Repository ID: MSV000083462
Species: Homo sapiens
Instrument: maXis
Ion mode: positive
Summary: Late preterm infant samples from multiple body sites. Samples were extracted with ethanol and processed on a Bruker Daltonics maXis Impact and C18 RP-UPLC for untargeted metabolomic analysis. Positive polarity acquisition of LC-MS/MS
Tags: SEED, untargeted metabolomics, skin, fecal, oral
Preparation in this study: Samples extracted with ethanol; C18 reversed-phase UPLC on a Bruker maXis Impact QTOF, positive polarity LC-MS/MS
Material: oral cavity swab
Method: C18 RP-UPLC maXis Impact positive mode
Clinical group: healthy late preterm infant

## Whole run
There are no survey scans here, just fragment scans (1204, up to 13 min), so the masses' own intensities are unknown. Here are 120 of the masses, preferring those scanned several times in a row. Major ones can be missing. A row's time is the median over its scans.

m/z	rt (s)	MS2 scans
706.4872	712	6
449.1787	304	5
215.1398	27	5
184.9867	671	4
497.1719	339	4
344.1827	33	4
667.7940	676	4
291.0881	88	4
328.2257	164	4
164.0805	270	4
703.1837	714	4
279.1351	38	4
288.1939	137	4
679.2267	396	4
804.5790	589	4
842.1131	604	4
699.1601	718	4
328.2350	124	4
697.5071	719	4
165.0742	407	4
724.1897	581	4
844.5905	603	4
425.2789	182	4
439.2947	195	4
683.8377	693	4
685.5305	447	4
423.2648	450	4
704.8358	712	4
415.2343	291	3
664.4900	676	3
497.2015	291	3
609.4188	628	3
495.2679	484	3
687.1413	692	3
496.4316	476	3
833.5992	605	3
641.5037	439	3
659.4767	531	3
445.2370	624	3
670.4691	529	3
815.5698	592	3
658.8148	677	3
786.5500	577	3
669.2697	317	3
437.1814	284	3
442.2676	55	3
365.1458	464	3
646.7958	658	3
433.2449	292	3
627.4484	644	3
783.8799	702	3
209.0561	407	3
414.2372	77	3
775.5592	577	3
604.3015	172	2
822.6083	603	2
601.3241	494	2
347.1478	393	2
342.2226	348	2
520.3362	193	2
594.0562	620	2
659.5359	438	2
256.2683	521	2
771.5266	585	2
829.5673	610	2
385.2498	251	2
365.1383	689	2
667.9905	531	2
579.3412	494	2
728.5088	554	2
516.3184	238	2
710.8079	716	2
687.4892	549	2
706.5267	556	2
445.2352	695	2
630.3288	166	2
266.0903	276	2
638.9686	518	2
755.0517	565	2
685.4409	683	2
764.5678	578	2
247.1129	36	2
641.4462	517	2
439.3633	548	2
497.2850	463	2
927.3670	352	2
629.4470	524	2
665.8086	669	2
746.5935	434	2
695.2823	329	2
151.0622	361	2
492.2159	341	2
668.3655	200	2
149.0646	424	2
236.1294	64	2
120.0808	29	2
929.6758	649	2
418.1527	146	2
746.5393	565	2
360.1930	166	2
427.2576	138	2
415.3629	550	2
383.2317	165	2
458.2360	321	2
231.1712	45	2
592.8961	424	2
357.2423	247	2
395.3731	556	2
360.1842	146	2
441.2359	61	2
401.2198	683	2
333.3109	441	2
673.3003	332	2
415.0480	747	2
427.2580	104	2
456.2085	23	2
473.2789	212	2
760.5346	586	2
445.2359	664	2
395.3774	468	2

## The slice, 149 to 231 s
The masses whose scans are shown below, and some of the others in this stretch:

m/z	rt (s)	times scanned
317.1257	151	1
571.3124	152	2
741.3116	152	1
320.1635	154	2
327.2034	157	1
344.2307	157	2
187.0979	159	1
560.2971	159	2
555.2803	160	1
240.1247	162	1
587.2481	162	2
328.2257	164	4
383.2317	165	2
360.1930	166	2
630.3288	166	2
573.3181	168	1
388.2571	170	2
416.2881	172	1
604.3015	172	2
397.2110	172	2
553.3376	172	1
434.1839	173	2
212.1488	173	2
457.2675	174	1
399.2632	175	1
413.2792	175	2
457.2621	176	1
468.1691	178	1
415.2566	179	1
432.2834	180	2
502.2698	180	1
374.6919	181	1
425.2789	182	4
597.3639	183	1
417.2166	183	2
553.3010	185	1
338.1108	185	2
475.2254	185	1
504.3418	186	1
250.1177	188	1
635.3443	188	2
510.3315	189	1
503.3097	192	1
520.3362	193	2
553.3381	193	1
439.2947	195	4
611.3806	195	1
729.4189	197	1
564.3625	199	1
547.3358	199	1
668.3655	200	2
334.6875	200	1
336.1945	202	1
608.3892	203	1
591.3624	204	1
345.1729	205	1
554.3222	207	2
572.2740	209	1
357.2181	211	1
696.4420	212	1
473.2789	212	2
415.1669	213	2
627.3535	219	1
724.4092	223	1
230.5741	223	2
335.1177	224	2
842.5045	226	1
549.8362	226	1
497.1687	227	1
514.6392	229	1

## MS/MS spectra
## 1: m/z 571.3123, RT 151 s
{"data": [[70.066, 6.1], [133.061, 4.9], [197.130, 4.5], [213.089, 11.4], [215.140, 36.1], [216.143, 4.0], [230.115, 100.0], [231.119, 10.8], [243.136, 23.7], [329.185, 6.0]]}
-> Likely formula C25H42N6O9 ([M+H]+, ion C25H43N6O9+). (p = 0.99).
Possible structures for C25H42N6O9 [M+H]+ (probability):
CCC(C)C(NC(=O)C(N)CCC(=O)O)C(=O)NC(C(=O)N1CCCC1C(=O)NC(CC(N)=O)C(=O)O)C(C)C (0.49)
not listed (0.51)
Fragment ions:
70.066: C4H8N+
133.061: C4H9N2O3+
197.130: C10H17N2O2+
215.140: C10H19N2O3+

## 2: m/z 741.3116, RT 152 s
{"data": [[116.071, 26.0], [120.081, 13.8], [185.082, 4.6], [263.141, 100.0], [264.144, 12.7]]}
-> Low-mass fragments fit 120.081 C8H10N+, 116.071 C5H10NO2+. No confident formula. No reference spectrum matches.

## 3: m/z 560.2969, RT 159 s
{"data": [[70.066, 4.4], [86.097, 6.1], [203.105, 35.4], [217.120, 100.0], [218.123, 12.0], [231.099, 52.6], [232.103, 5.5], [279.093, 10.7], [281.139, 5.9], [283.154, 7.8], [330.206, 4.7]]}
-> Likely formula C24H41N5O10 ([M+H]+, ion C24H42N5O10+). (p = 0.98).
Possible structures for C24H41N5O10 [M+H]+ (probability):
CCC(C)C(NC(=O)C(CCC(=O)O)NC(=O)C(N)C(C)O)C(=O)N1CCCC1C(=O)NC(C(=O)O)C(C)O (in silico) (0.12)
CC(C)CC(NC(=O)C(CCC(=O)O)NC(=O)C(N)C(C)O)C(=O)N1CCCC1C(=O)NC(C(=O)O)C(C)O (in silico) (0.07)
not listed (0.81)
Fragment ions:
70.066: C4H8N+
86.097: C5H12N+
203.105: C8H15N2O4+
217.120: C9H17N2O4+
231.099: C9H15N2O5+

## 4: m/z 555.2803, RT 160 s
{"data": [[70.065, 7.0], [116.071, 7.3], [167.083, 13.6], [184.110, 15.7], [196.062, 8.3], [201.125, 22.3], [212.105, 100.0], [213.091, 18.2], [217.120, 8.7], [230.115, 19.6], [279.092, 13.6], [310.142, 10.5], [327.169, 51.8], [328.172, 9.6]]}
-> Likely formula C24H38N6O9 ([M+H]+, ion C24H39N6O9+). (p = 0.96).
Possible structures for C24H38N6O9 [M+H]+ (probability):
CCC(C)C(NC(=O)C(N)CC(=O)O)C(=O)N1CCCC1C(=O)NC(CC(N)=O)C(=O)N1CCCC1C(=O)O (in silico) (0.07)
CC(C)CC(NC(=O)C(N)CC(=O)O)C(=O)N1CCCC1C(=O)NC(CC(N)=O)C(=O)N1CCCC1C(=O)O (in silico) (0.03)
not listed (0.90)
Fragment ions:
70.065: C4H8N+
116.071: C5H10NO2+
167.083: C8H11N2O2+
201.125: C9H17N2O3+
230.115: C9H16N3O4+
310.142: C14H20N3O5+

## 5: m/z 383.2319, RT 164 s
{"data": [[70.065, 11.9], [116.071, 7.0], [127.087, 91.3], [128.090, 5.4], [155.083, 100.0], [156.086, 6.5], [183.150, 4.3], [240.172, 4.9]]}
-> Likely formula C18H30N4O5 ([M+H]+, ion C18H31N4O5+). (p = 1.00).
Possible structures for C18H30N4O5 [M+H]+ (probability):
CCC(C)C(NC(=O)C1CCCN1C(=O)CN)C(=O)N1CCCC1C(=O)O (0.18)
CC(C)CC(NC(=O)C1CCCN1C(=O)CN)C(=O)N1CCCC1C(=O)O (in silico) (0.08)
not listed (0.74)
Fragment ions:
70.065: C4H8N+
116.071: C5H10NO2+
127.087: C6H11N2O+
155.083: C7H11N2O2+
183.150: C10H19N2O+
240.172: C12H22N3O2+ (loss of C6H9NO3)

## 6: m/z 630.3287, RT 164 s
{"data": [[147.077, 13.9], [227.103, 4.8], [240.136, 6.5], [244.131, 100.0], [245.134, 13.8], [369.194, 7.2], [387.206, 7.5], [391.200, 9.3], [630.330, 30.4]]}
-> Likely formula C30H43N7O8 ([M+H]+, ion C30H44N7O8+). (p = 0.99).
Possible structures for C30H43N7O8 [M+H]+ (probability):
NCCCCC(NC(=O)C1CCC(=O)N1)C(=O)NC(Cc1ccccc1)C(=O)N1CCCC1C(=O)NC(CCC(N)=O)C(=O)O (in silico) (0.23)
not listed (0.77)
Fragment ions:
147.077: C5H11N2O3+
240.136: C11H18N3O3+
630.330: precursor

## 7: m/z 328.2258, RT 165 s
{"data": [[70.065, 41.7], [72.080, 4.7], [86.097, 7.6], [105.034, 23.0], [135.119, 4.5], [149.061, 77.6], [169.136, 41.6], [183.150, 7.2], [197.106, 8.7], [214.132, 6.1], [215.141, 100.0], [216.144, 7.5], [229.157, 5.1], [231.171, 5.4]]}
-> Likely formula C16H29N3O4 ([M+H]+, ion C16H30N3O4+). (p = 0.99).
Fragment ions:
70.065: C4H8N+
72.080: C4H10N+
86.097: C5H12N+
105.034: C7H5O+
149.061: C9H9O2+
183.150: C10H19N2O+ (loss of C6H11NO3)
197.106: C13H13N2+
215.141: C10H19N2O3+ (loss of C6H11NO)
231.171: C11H23N2O3+ (loss of C5H7NO)

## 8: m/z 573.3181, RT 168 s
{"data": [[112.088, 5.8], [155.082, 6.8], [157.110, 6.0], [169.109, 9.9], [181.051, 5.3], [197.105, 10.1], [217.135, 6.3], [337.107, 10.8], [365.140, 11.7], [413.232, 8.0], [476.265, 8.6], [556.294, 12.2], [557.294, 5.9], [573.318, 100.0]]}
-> Likely formula C27H40N8O6 ([M+H]+, ion C27H41N8O6+). (p = 0.92). Likely class: Polypeptides.
Possible structures for C27H40N8O6 [M+H]+ (probability):
NC(N)=NCCCC(N)C(=O)NCC(=O)N1CCCC1C(=O)NC(Cc1ccccc1)C(=O)N1CCCC1C(=O)O (0.10)
not listed (0.90)
Fragment ions:
112.088: C5H10N3+
155.082: C7H11N2O2+
169.109: C7H13N4O+
197.105: C8H13N4O2+
217.135: C13H17N2O+
337.107: C20H17O5+
556.294: C27H38N7O6+ (loss of NH3)
573.318: precursor

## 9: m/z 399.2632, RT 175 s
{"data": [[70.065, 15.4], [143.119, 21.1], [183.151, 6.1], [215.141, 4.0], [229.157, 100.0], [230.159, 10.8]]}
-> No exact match. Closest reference: diprotin A, CCC(C)C(N)C(=O)N1CCCC1C(=O)NC(C(=O)O)C(C)CC ([M+H]+ 342.2387), shifted by +57.0215 (+C2H3NO). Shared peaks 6, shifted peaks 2. Ion C19H35N4O5+, neutral C19H34N4O5. Treat the relationship as a lead only.
Fragment ions:
70.065: C4H8N+
143.119: C7H15N2O+
183.151: C10H19N2O+
229.157: C11H21N2O3+ (loss of C8H14N2O2)

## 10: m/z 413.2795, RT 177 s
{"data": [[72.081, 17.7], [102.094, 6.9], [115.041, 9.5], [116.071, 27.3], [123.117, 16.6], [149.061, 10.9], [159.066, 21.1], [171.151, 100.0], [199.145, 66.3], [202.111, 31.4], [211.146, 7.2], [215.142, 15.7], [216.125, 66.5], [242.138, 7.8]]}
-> Likely formula C20H36N4O5 ([M+H]+, ion C20H37N4O5+). (p = 0.91).
Possible structures for C20H36N4O5 [M+H]+ (probability):
CC(C)C(N)C(=O)NC(C(=O)NC(C(=O)N1CCCC1C(=O)O)C(C)C)C(C)C (in silico) (0.19)
not listed (0.81)
Fragment ions:
72.081: C4H10N+
115.041: C5H7O3+
116.071: C5H10NO2+
123.117: C9H15+
149.061: C9H9O2+
171.151: C9H19N2O+
199.145: C10H19N2O2+
211.146: C11H19N2O2+
216.125: C10H18NO4+ (loss of C10H19N3O)
242.138: C12H20NO4+ (loss of C8H17N3O)

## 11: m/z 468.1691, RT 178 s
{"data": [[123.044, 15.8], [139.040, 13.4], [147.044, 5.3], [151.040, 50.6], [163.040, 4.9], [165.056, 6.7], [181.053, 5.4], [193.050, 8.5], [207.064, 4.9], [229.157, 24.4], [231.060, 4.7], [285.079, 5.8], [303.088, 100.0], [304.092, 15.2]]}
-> Tentative composition C25H26NO8+. (p = 0.51).
Fragment ions:
123.044: C7H7O2+
139.040: C7H7O3+
147.044: C9H7O2+
151.040: C8H7O3+
163.040: C9H7O3+
165.056: C9H9O3+
193.050: C10H9O4+
303.088: C16H15O6+ (loss of C9H11NO2)

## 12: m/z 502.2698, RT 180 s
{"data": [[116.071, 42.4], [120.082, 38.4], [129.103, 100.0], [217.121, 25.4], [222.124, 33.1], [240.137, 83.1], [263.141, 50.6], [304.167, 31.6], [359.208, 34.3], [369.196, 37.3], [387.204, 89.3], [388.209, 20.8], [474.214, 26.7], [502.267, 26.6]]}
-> Likely formula C25H35N5O6 ([M+H]+, ion C25H36N5O6+). (p = 0.97).
Fragment ions:
116.071: C5H10NO2+
120.082: C8H10N+
129.103: C6H13N2O+
222.124: C11H16N3O2+
263.141: C14H19N2O3+
304.167: C16H22N3O3+ (loss of C9H14N2O3)
359.208: C19H27N4O3+ (loss of C6H9NO3)
387.204: C20H27N4O4+ (loss of C5H9NO2)
502.267: precursor

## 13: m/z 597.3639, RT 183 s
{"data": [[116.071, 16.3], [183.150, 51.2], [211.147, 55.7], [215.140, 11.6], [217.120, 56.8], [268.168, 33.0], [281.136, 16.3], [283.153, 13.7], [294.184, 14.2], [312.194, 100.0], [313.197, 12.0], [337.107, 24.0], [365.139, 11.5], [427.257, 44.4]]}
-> Likely formula C28H48N6O8 ([M+H]+, ion C28H49N6O8+). (p = 0.97).
Fragment ions:
116.071: C5H10NO2+
183.150: C10H19N2O+
211.147: C11H19N2O2+
215.140: C10H19N2O3+

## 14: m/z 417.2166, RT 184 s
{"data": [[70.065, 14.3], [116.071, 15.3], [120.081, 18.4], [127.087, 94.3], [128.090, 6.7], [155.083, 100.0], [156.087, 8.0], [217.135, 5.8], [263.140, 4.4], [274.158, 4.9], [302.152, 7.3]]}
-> Likely formula C21H28N4O5 ([M+H]+, ion C21H29N4O5+). (p = 0.99).
Possible structures for C21H28N4O5 [M+H]+ (probability):
NCC(=O)N1CCCC1C(=O)NC(Cc1ccccc1)C(=O)N1CCCC1C(=O)O (in silico) (0.21)
not listed (0.79)
Fragment ions:
70.065: C4H8N+
116.071: C5H10NO2+
120.081: C8H10N+
127.087: C6H11N2O+
155.083: C7H11N2O2+
217.135: C13H17N2O+
263.140: C14H19N2O3+ (loss of C7H10N2O2)
274.158: C20H20N+
302.152: C16H20N3O3+ (loss of C5H9NO2)

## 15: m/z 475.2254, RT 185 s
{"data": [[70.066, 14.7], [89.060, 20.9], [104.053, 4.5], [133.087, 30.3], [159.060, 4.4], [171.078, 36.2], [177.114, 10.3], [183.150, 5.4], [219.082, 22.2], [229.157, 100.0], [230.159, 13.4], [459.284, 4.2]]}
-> Likely formula C20H34N4O7S ([M+H]+, ion C20H35N4O7S+). (p = 0.96).
Possible structures for C20H34N4O7S [M+H]+ (probability):
CCC(C)C(NC(=O)C1CCCN1C(=O)C(CCSC)NC(=O)C(N)CC(=O)O)C(=O)O (in silico) (0.12)
CSCCC(NC(=O)C(N)CC(=O)O)C(=O)N1CCCC1C(=O)NC(CC(C)C)C(=O)O (in silico) (0.04)
not listed (0.84)
Fragment ions:
70.066: C4H8N+
89.060: C4H9O2+
104.053: C4H10NS+
133.087: C6H13O3+
159.060: C6H11N2OS+
171.078: C7H11N2O3+
183.150: C10H19N2O+
229.157: C11H21N2O3+

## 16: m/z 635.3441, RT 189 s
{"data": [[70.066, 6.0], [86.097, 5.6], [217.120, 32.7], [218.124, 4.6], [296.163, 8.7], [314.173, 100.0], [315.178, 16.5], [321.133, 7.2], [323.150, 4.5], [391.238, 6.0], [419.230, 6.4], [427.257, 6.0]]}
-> Likely formula C30H46N6O9 ([M+H]+, ion C30H47N6O9+). (p = 0.91).
Possible structures for C30H46N6O9 [M+H]+ (probability):
CC(C)CC(NC(=O)C1CCCN1C(=O)C1CCC(=O)N1)C(=O)N1CCCC1C(=O)N1CCCC1C(=O)NC(C(=O)O)C(C)O (in silico) (0.13)
CCC(C)C(NC(=O)C1CCCN1C(=O)C1CCC(=O)N1)C(=O)N1CCCC1C(=O)N1CCCC1C(=O)NC(C(=O)O)C(C)O (in silico) (0.03)
not listed (0.84)
Fragment ions:
70.066: C4H8N+
86.097: C5H12N+

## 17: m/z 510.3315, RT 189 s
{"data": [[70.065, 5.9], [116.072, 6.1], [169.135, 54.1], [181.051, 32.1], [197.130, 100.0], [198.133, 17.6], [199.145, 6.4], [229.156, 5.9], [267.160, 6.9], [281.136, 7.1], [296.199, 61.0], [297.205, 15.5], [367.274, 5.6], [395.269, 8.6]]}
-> Likely formula C25H43N5O6 ([M+H]+, ion C25H44N5O6+). (p = 0.97).
Possible structures for C25H43N5O6 [M+H]+ (probability):
CC(C)C(NC(=O)C1CCCN1)C(=O)NC(C(=O)NC(C(=O)N1CCCC1C(=O)O)C(C)C)C(C)C (in silico) (0.16)
CC(C)C(N)C(=O)NC(C(=O)N1CCCC1C(=O)NC(C(=O)N1CCCC1C(=O)O)C(C)C)C(C)C (0.08)
CC(C)C(N)C(=O)NC(C(=O)NC(C(=O)N1CCCC1C(=O)N1CCCC1C(=O)O)C(C)C)C(C)C (0.07)
not listed (0.69)
Fragment ions:
70.065: C4H8N+
116.072: C5H10NO2+
169.135: C9H17N2O+
197.130: C10H17N2O2+
199.145: C10H19N2O2+
229.156: C11H21N2O3+
296.199: C15H26N3O3+
395.269: C20H35N4O4+ (loss of C5H9NO2)

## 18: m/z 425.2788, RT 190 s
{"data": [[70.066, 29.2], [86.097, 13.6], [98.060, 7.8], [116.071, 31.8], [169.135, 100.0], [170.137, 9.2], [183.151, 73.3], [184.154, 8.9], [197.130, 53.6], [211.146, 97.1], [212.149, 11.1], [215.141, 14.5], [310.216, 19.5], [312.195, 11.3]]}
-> Likely formula C21H36N4O5 ([M+H]+, ion C21H37N4O5+). (p = 1.00).
Possible structures for C21H36N4O5 [M+H]+ (probability):
CC(C)CC(N)C(=O)N1CCCC1C(=O)NC(C(=O)N1CCCC1C(=O)O)C(C)C (in silico) (0.14)
CCC(C)C(N)C(=O)N1CCCC1C(=O)NC(C(=O)N1CCCC1C(=O)O)C(C)C (in silico) (0.04)
not listed (0.82)
Fragment ions:
70.066: C4H8N+
86.097: C5H12N+
98.060: C5H8NO+
116.071: C5H10NO2+
169.135: C9H17N2O+
183.151: C10H19N2O+
197.130: C10H17N2O2+
211.146: C11H19N2O2+
215.141: C10H19N2O3+

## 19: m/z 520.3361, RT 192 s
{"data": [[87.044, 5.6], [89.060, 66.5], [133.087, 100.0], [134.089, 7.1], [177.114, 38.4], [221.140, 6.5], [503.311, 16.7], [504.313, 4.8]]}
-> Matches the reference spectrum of undecaethylene glycol. Formula C22H46O12, ion [M+NH4]+, structure C(COCCOCCOCCOCCOCCOCCOCCOCCO)OCCOCCO.
Fragment ions:
87.044: C4H7O2+
89.060: C4H9O2+ from *CCOCCO
133.087: C6H13O3+ from *CCOCCOCCO
177.114: C8H17O4+ from *CCOCCOCCOCCO
221.140: C10H21O5+ from *CCOCCOCCOCCOCCO
503.311: C22H47O12+ (loss of NH3)

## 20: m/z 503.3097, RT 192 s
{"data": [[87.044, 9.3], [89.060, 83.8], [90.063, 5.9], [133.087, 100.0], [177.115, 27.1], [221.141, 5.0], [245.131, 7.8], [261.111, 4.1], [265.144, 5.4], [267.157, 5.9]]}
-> Appears at about the same time as scan 19, and together they fit one molecule, C22H46O12, as [M+NH4]+ there and [M+H]+ here. That would make the ion C22H47O12+.
Fragment ions:
87.044: C4H7O2+
89.060: C4H9O2+
133.087: C6H13O3+
245.131: C19H17+
261.111: C15H17O4+
265.144: C15H21O4+

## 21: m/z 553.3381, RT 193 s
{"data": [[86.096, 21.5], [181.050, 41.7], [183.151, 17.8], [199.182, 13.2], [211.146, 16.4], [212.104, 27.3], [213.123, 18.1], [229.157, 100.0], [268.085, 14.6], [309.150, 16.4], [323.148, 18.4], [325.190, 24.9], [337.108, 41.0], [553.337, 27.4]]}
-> Tentative composition C26H45N6O7+. The call may need more than this one scan. (p = 0.62).
Possible structures for C26H44N6O7 [M+H]+ (probability):
CC(C)CC(N)C(=O)N1CCCC1C(=O)NC(C(=O)N1CCCC1C(=O)NC(CCC(N)=O)C(=O)O)C(C)C (0.26)
CCC(C)C(N)C(=O)N1CCCC1C(=O)NC(C(=O)N1CCCC1C(=O)NC(CCC(N)=O)C(=O)O)C(C)C (in silico) (0.03)
not listed (0.71)
Fragment ions:
86.096: C5H12N+
183.151: C10H19N2O+
199.182: C11H23N2O+
211.146: C11H19N2O2+
212.104: C9H14N3O3+
213.123: C10H17N2O3+
229.157: C11H21N2O3+
309.150: C9H21N6O6+
325.190: C15H25N4O4+
553.337: precursor

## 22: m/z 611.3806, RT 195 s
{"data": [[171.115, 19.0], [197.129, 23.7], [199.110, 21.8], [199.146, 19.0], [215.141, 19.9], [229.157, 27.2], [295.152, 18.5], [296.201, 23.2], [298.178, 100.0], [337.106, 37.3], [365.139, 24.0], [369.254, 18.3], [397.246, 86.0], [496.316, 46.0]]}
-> Likely formula C29H50N6O8 ([M+H]+, ion C29H51N6O8+). (p = 0.95).
Possible structures for C29H50N6O8 [M+H]+ (probability):
CC(C)C(NC(=O)C(NC(=O)C1CCCN1C(=O)C(N)C(C)O)C(C)C)C(=O)NC(C(=O)N1CCCC1C(=O)O)C(C)C (in silico) (0.15)
not listed (0.85)
Fragment ions:
171.115: C8H15N2O2+
197.129: C10H17N2O2+
199.146: C10H19N2O2+
215.141: C10H19N2O3+
229.157: C11H21N2O3+
296.201: C20H26NO+
298.178: C14H24N3O4+
337.106: C15H17N2O7+
397.246: C19H33N4O5+
496.316: C24H42N5O6+ (loss of C5H9NO2)

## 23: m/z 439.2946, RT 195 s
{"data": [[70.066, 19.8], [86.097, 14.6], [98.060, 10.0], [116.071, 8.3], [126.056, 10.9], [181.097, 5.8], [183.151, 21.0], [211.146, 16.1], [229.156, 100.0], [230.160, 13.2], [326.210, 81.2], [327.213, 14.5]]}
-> Likely formula C22H38N4O5 ([M+H]+, ion C22H39N4O5+). (p = 1.00). Likely class: Polypeptides.
Possible structures for C22H38N4O5 [M+H]+ (probability):
CC(C)CC(N)C(=O)N1CCCC1C(=O)N1CCCC1C(=O)NC(CC(C)C)C(=O)O (0.13)
CCC(C)C(N)C(=O)N1CCCC1C(=O)N1CCCC1C(=O)NC(CC(C)C)C(=O)O (in silico) (0.06)
CCC(C)C(N)C(=O)N1CCCC1C(=O)N1CCCC1C(=O)NC(C(=O)O)C(C)CC (in silico) (0.05)
CCC(C)C(NC(=O)C1CCCN1C(=O)C1CCCN1C(=O)C(N)CC(C)C)C(=O)O (in silico) (0.04)
not listed (0.72)
Fragment ions:
70.066: C4H8N+
86.097: C5H12N+
98.060: C5H8NO+
116.071: C5H10NO2+
126.056: C6H8NO2+
181.097: C9H13N2O2+
183.151: C10H19N2O+
211.146: C11H19N2O2+
229.156: C11H21N2O3+

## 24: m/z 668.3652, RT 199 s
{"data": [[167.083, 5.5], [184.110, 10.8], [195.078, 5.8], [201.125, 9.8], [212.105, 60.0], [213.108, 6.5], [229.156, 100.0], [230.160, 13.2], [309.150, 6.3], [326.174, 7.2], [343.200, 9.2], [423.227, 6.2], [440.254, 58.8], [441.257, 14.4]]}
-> Likely formula C30H49N7O10 ([M+H]+, ion C30H50N7O10+). (p = 1.00).
Fragment ions:
167.083: C8H11N2O2+
184.110: C8H14N3O2+
195.078: C9H11N2O3+
201.125: C9H17N2O3+
212.105: C9H14N3O3+
229.156: C11H21N2O3+

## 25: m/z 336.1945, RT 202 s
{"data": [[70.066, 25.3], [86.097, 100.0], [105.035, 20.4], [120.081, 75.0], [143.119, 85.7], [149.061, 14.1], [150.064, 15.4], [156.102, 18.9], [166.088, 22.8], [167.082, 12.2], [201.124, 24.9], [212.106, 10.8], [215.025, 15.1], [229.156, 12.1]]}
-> Likely formula C17H25N3O4 ([M+H]+, ion C17H26N3O4+). (p = 0.92).
Fragment ions:
70.066: C4H8N+
86.097: C5H12N+
105.035: C7H5O+
120.081: C8H10N+
143.119: C7H15N2O+ (loss of C10H11NO3)
149.061: C9H9O2+ (loss of C8H17N3O2)
156.102: C8H14NO2+ (loss of C9H12N2O2)
166.088: C9H12NO2+ (loss of C8H14N2O2)
167.082: C8H11N2O2+ (loss of C9H15NO2)
201.124: C9H17N2O3+ (loss of C8H9NO)
212.106: C14H14NO+
229.156: C11H21N2O3+ (loss of C6H5NO)

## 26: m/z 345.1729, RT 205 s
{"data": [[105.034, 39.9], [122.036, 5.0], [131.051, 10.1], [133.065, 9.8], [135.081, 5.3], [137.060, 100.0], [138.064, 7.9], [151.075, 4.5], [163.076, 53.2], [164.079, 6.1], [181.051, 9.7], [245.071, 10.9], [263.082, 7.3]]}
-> Ion formula C20H25O5+; adduct and structure open. (p = 1.00).
Fragment ions:
105.034: C7H5O+
133.065: C9H9O+
135.081: C9H11O+
137.060: C8H9O2+
151.075: C9H11O2+ (loss of C11H14O3)
163.076: C10H11O2+ (loss of C10H14O3)
181.051: C9H9O4+ (loss of C11H16O)

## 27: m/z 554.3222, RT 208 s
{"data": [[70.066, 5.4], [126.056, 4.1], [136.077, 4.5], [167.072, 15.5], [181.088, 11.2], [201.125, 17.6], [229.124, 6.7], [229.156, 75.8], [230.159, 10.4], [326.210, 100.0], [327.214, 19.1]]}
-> Likely formula C26H43N5O8 ([M+H]+, ion C26H44N5O8+). (p = 0.90). Likely class: Polypeptides.
Possible structures for C26H43N5O8 [M+H]+ (probability):
CCC(C)C(NC(=O)C1CCCN1C(=O)C1CCCN1C(=O)C(NC(=O)C(N)CC(=O)O)C(C)CC)C(=O)O (in silico) (0.08)
CCC(C)C(NC(=O)C(N)CC(=O)O)C(=O)N1CCCC1C(=O)N1CCCC1C(=O)NC(CC(C)C)C(=O)O (in silico) (0.03)
not listed (0.89)
Fragment ions:
70.066: C4H8N+
126.056: C6H8NO2+
136.077: C8H10NO+
167.072: C9H11O3+
181.088: C10H13O3+
201.125: C9H17N2O3+
229.124: C15H17O2+
229.156: C11H21N2O3+

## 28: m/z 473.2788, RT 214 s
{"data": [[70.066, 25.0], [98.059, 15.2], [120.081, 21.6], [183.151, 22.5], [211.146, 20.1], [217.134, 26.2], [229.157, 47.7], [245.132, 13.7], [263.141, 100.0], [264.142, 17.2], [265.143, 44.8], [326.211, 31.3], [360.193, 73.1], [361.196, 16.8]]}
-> Likely formula C25H36N4O5 ([M+H]+, ion C25H37N4O5+). (p = 0.95).
Possible structures for C25H36N4O5 [M+H]+ (probability):
CCC(C)C(N)C(=O)N1CCCC1C(=O)N1CCCC1C(=O)NC(Cc1ccccc1)C(=O)O (in silico) (0.06)
CC(C)CC(N)C(=O)N1CCCC1C(=O)N1CCCC1C(=O)NC(Cc1ccccc1)C(=O)O (in silico) (0.05)
not listed (0.89)
Fragment ions:
70.066: C4H8N+
120.081: C8H10N+
183.151: C10H19N2O+
211.146: C11H19N2O2+
217.134: C13H17N2O+
229.157: C11H21N2O3+
245.132: C19H17+
263.141: C14H19N2O3+
360.193: C19H26N3O4+ (loss of C6H11NO)

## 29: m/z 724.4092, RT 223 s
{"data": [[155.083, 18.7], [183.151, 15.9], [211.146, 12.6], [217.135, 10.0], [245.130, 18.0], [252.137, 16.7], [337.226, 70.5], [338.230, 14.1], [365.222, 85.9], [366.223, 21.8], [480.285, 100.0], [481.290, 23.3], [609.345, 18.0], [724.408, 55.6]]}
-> Likely formula C37H53N7O8 ([M+H]+, ion C37H54N7O8+). (p = 0.99).
Possible structures for C37H53N7O8 [M+H]+ (probability):
CCC(C)C(NC(=O)C1CCCN1C(=O)CNC(=O)C1CCCN1C(=O)C(Cc1ccccc1)NC(=O)C1CCCN1)C(=O)N1CCCC1C(=O)O (in silico) (0.15)
CC(C)CC(NC(=O)C1CCCN1C(=O)CNC(=O)C1CCCN1C(=O)C(Cc1ccccc1)NC(=O)C1CCCN1)C(=O)N1CCCC1C(=O)O (in silico) (0.03)
not listed (0.82)
Fragment ions:
155.083: C7H11N2O2+
183.151: C10H19N2O+
211.146: C11H19N2O2+
217.135: C13H17N2O+
245.130: C14H17N2O2+
724.408: precursor

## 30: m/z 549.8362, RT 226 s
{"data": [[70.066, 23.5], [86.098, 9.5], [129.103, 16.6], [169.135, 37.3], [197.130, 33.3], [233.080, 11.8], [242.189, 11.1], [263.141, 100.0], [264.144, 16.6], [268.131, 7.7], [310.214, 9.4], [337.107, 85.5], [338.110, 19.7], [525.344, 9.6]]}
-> Low-mass fragments fit 86.098 C5H12N+, 70.066 C4H8N+. Possible markers: 70.066 (proline immonium). No confident formula. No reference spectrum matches.

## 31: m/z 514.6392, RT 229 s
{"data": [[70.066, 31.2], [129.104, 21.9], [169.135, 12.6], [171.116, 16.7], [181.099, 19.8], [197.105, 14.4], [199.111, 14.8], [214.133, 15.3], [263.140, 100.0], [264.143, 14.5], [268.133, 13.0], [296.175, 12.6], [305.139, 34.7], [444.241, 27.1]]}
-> Low-mass fragments fit 129.104 C6H13N2O+, 70.066 C4H8N+. Possible markers: 70.066 (proline immonium). No confident formula. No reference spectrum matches.

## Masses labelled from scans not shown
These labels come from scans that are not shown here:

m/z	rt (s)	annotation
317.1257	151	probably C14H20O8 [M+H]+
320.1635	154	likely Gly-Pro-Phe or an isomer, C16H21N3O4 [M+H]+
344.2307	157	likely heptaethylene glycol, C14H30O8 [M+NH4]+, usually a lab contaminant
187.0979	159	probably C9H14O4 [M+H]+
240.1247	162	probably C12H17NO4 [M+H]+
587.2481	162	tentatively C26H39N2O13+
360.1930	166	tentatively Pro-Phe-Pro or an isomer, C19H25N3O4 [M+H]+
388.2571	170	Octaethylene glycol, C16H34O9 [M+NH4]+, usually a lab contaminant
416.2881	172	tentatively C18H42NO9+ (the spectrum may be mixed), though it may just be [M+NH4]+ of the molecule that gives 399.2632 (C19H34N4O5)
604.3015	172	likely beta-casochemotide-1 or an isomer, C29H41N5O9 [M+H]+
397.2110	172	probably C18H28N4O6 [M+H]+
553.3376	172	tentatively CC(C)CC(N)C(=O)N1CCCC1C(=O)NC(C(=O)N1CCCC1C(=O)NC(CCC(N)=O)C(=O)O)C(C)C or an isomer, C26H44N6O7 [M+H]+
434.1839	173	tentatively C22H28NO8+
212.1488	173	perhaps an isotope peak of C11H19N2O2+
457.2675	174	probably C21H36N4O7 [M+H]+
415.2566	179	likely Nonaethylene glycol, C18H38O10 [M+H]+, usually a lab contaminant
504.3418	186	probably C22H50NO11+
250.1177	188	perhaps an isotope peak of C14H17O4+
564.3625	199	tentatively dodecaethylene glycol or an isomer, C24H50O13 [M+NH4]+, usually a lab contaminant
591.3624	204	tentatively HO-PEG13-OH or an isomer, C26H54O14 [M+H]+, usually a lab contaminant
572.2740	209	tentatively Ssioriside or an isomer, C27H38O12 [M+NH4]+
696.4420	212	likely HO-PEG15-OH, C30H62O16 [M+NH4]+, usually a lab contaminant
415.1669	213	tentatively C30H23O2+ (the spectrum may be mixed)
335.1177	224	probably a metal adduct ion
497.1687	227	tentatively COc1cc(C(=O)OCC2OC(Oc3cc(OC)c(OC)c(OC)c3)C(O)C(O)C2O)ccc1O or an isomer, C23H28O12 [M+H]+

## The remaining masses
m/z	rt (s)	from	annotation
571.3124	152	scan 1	probably C25H42N6O9 [M+H]+
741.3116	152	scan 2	not assigned
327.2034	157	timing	probably [M+H]+ of the molecule that gives 344.2307 (likely heptaethylene glycol), usually a lab contaminant
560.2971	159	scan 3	probably C24H41N5O10 [M+H]+
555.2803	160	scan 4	probably C24H38N6O9 [M+H]+
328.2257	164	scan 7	probably C16H29N3O4 [M+H]+
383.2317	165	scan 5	probably C18H30N4O5 [M+H]+
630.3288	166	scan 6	probably C30H43N7O8 [M+H]+
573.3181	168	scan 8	probably C27H40N8O6 [M+H]+
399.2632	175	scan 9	probably C19H34N4O5 [M+H]+
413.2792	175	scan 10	probably C20H36N4O5 [M+H]+
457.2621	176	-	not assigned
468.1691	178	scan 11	tentatively C25H26NO8+
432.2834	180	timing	probably [M+NH4]+ of the molecule that gives 415.2566 (likely Nonaethylene glycol), usually a lab contaminant
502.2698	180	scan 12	probably C25H35N5O6 [M+H]+
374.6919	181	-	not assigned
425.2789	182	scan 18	probably C21H36N4O5 [M+H]+
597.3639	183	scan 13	probably C28H48N6O8 [M+H]+
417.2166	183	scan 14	probably C21H28N4O5 [M+H]+
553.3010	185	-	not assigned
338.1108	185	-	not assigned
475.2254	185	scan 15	probably C20H34N4O7S [M+H]+
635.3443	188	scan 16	probably C30H46N6O9 [M+H]+
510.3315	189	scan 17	probably C25H43N5O6 [M+H]+
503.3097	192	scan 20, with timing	probably [M+H]+ of the molecule that gives 520.3362 (putatively undecaethylene glycol), usually a lab contaminant
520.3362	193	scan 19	putatively undecaethylene glycol, C22H46O12 [M+NH4]+, usually a lab contaminant
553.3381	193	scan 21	tentatively C26H45N6O7+
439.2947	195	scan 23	probably C22H38N4O5 [M+H]+
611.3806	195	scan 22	probably C29H50N6O8 [M+H]+
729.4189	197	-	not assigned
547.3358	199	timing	probably [M+H]+ of the molecule that gives 564.3625 (tentatively dodecaethylene glycol or an isomer), usually a lab contaminant
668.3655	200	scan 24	probably C30H49N7O10 [M+H]+
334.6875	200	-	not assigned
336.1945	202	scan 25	probably C17H25N3O4 [M+H]+
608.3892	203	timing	probably [M+NH4]+ of the molecule that gives 591.3624 (tentatively HO-PEG13-OH or an isomer), usually a lab contaminant
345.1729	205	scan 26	C20H25O5+
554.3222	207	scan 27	probably C26H43N5O8 [M+H]+
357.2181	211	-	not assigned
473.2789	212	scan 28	probably C25H36N4O5 [M+H]+
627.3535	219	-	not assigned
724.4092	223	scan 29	probably C37H53N7O8 [M+H]+
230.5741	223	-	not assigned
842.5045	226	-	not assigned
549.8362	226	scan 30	not assigned
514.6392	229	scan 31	not assigned

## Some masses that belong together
- At 157 s, 2 masses probably come from one molecule, likely heptaethylene glycol (C14H30O8), usually a lab contaminant: 344.2307 [M+NH4]+ and 327.2034 [M+H]+.
- At 179 s, 2 masses probably come from one molecule, likely Nonaethylene glycol (C18H38O10), usually a lab contaminant: 415.2566 [M+H]+ and 432.2834 [M+NH4]+.
- At 193 s, 2 masses probably come from one molecule, putatively undecaethylene glycol (C22H46O12), usually a lab contaminant: 520.3362 [M+NH4]+ and 503.3097 [M+H]+.
- At 199 s, 2 masses probably come from one molecule, tentatively dodecaethylene glycol or an isomer (C24H50O13), usually a lab contaminant: 564.3625 [M+NH4]+ and 547.3358 [M+H]+.
- At 204 s, 2 masses probably come from one molecule, tentatively HO-PEG13-OH or an isomer (C26H54O14), usually a lab contaminant: 591.3624 [M+H]+ and 608.3892 [M+NH4]+.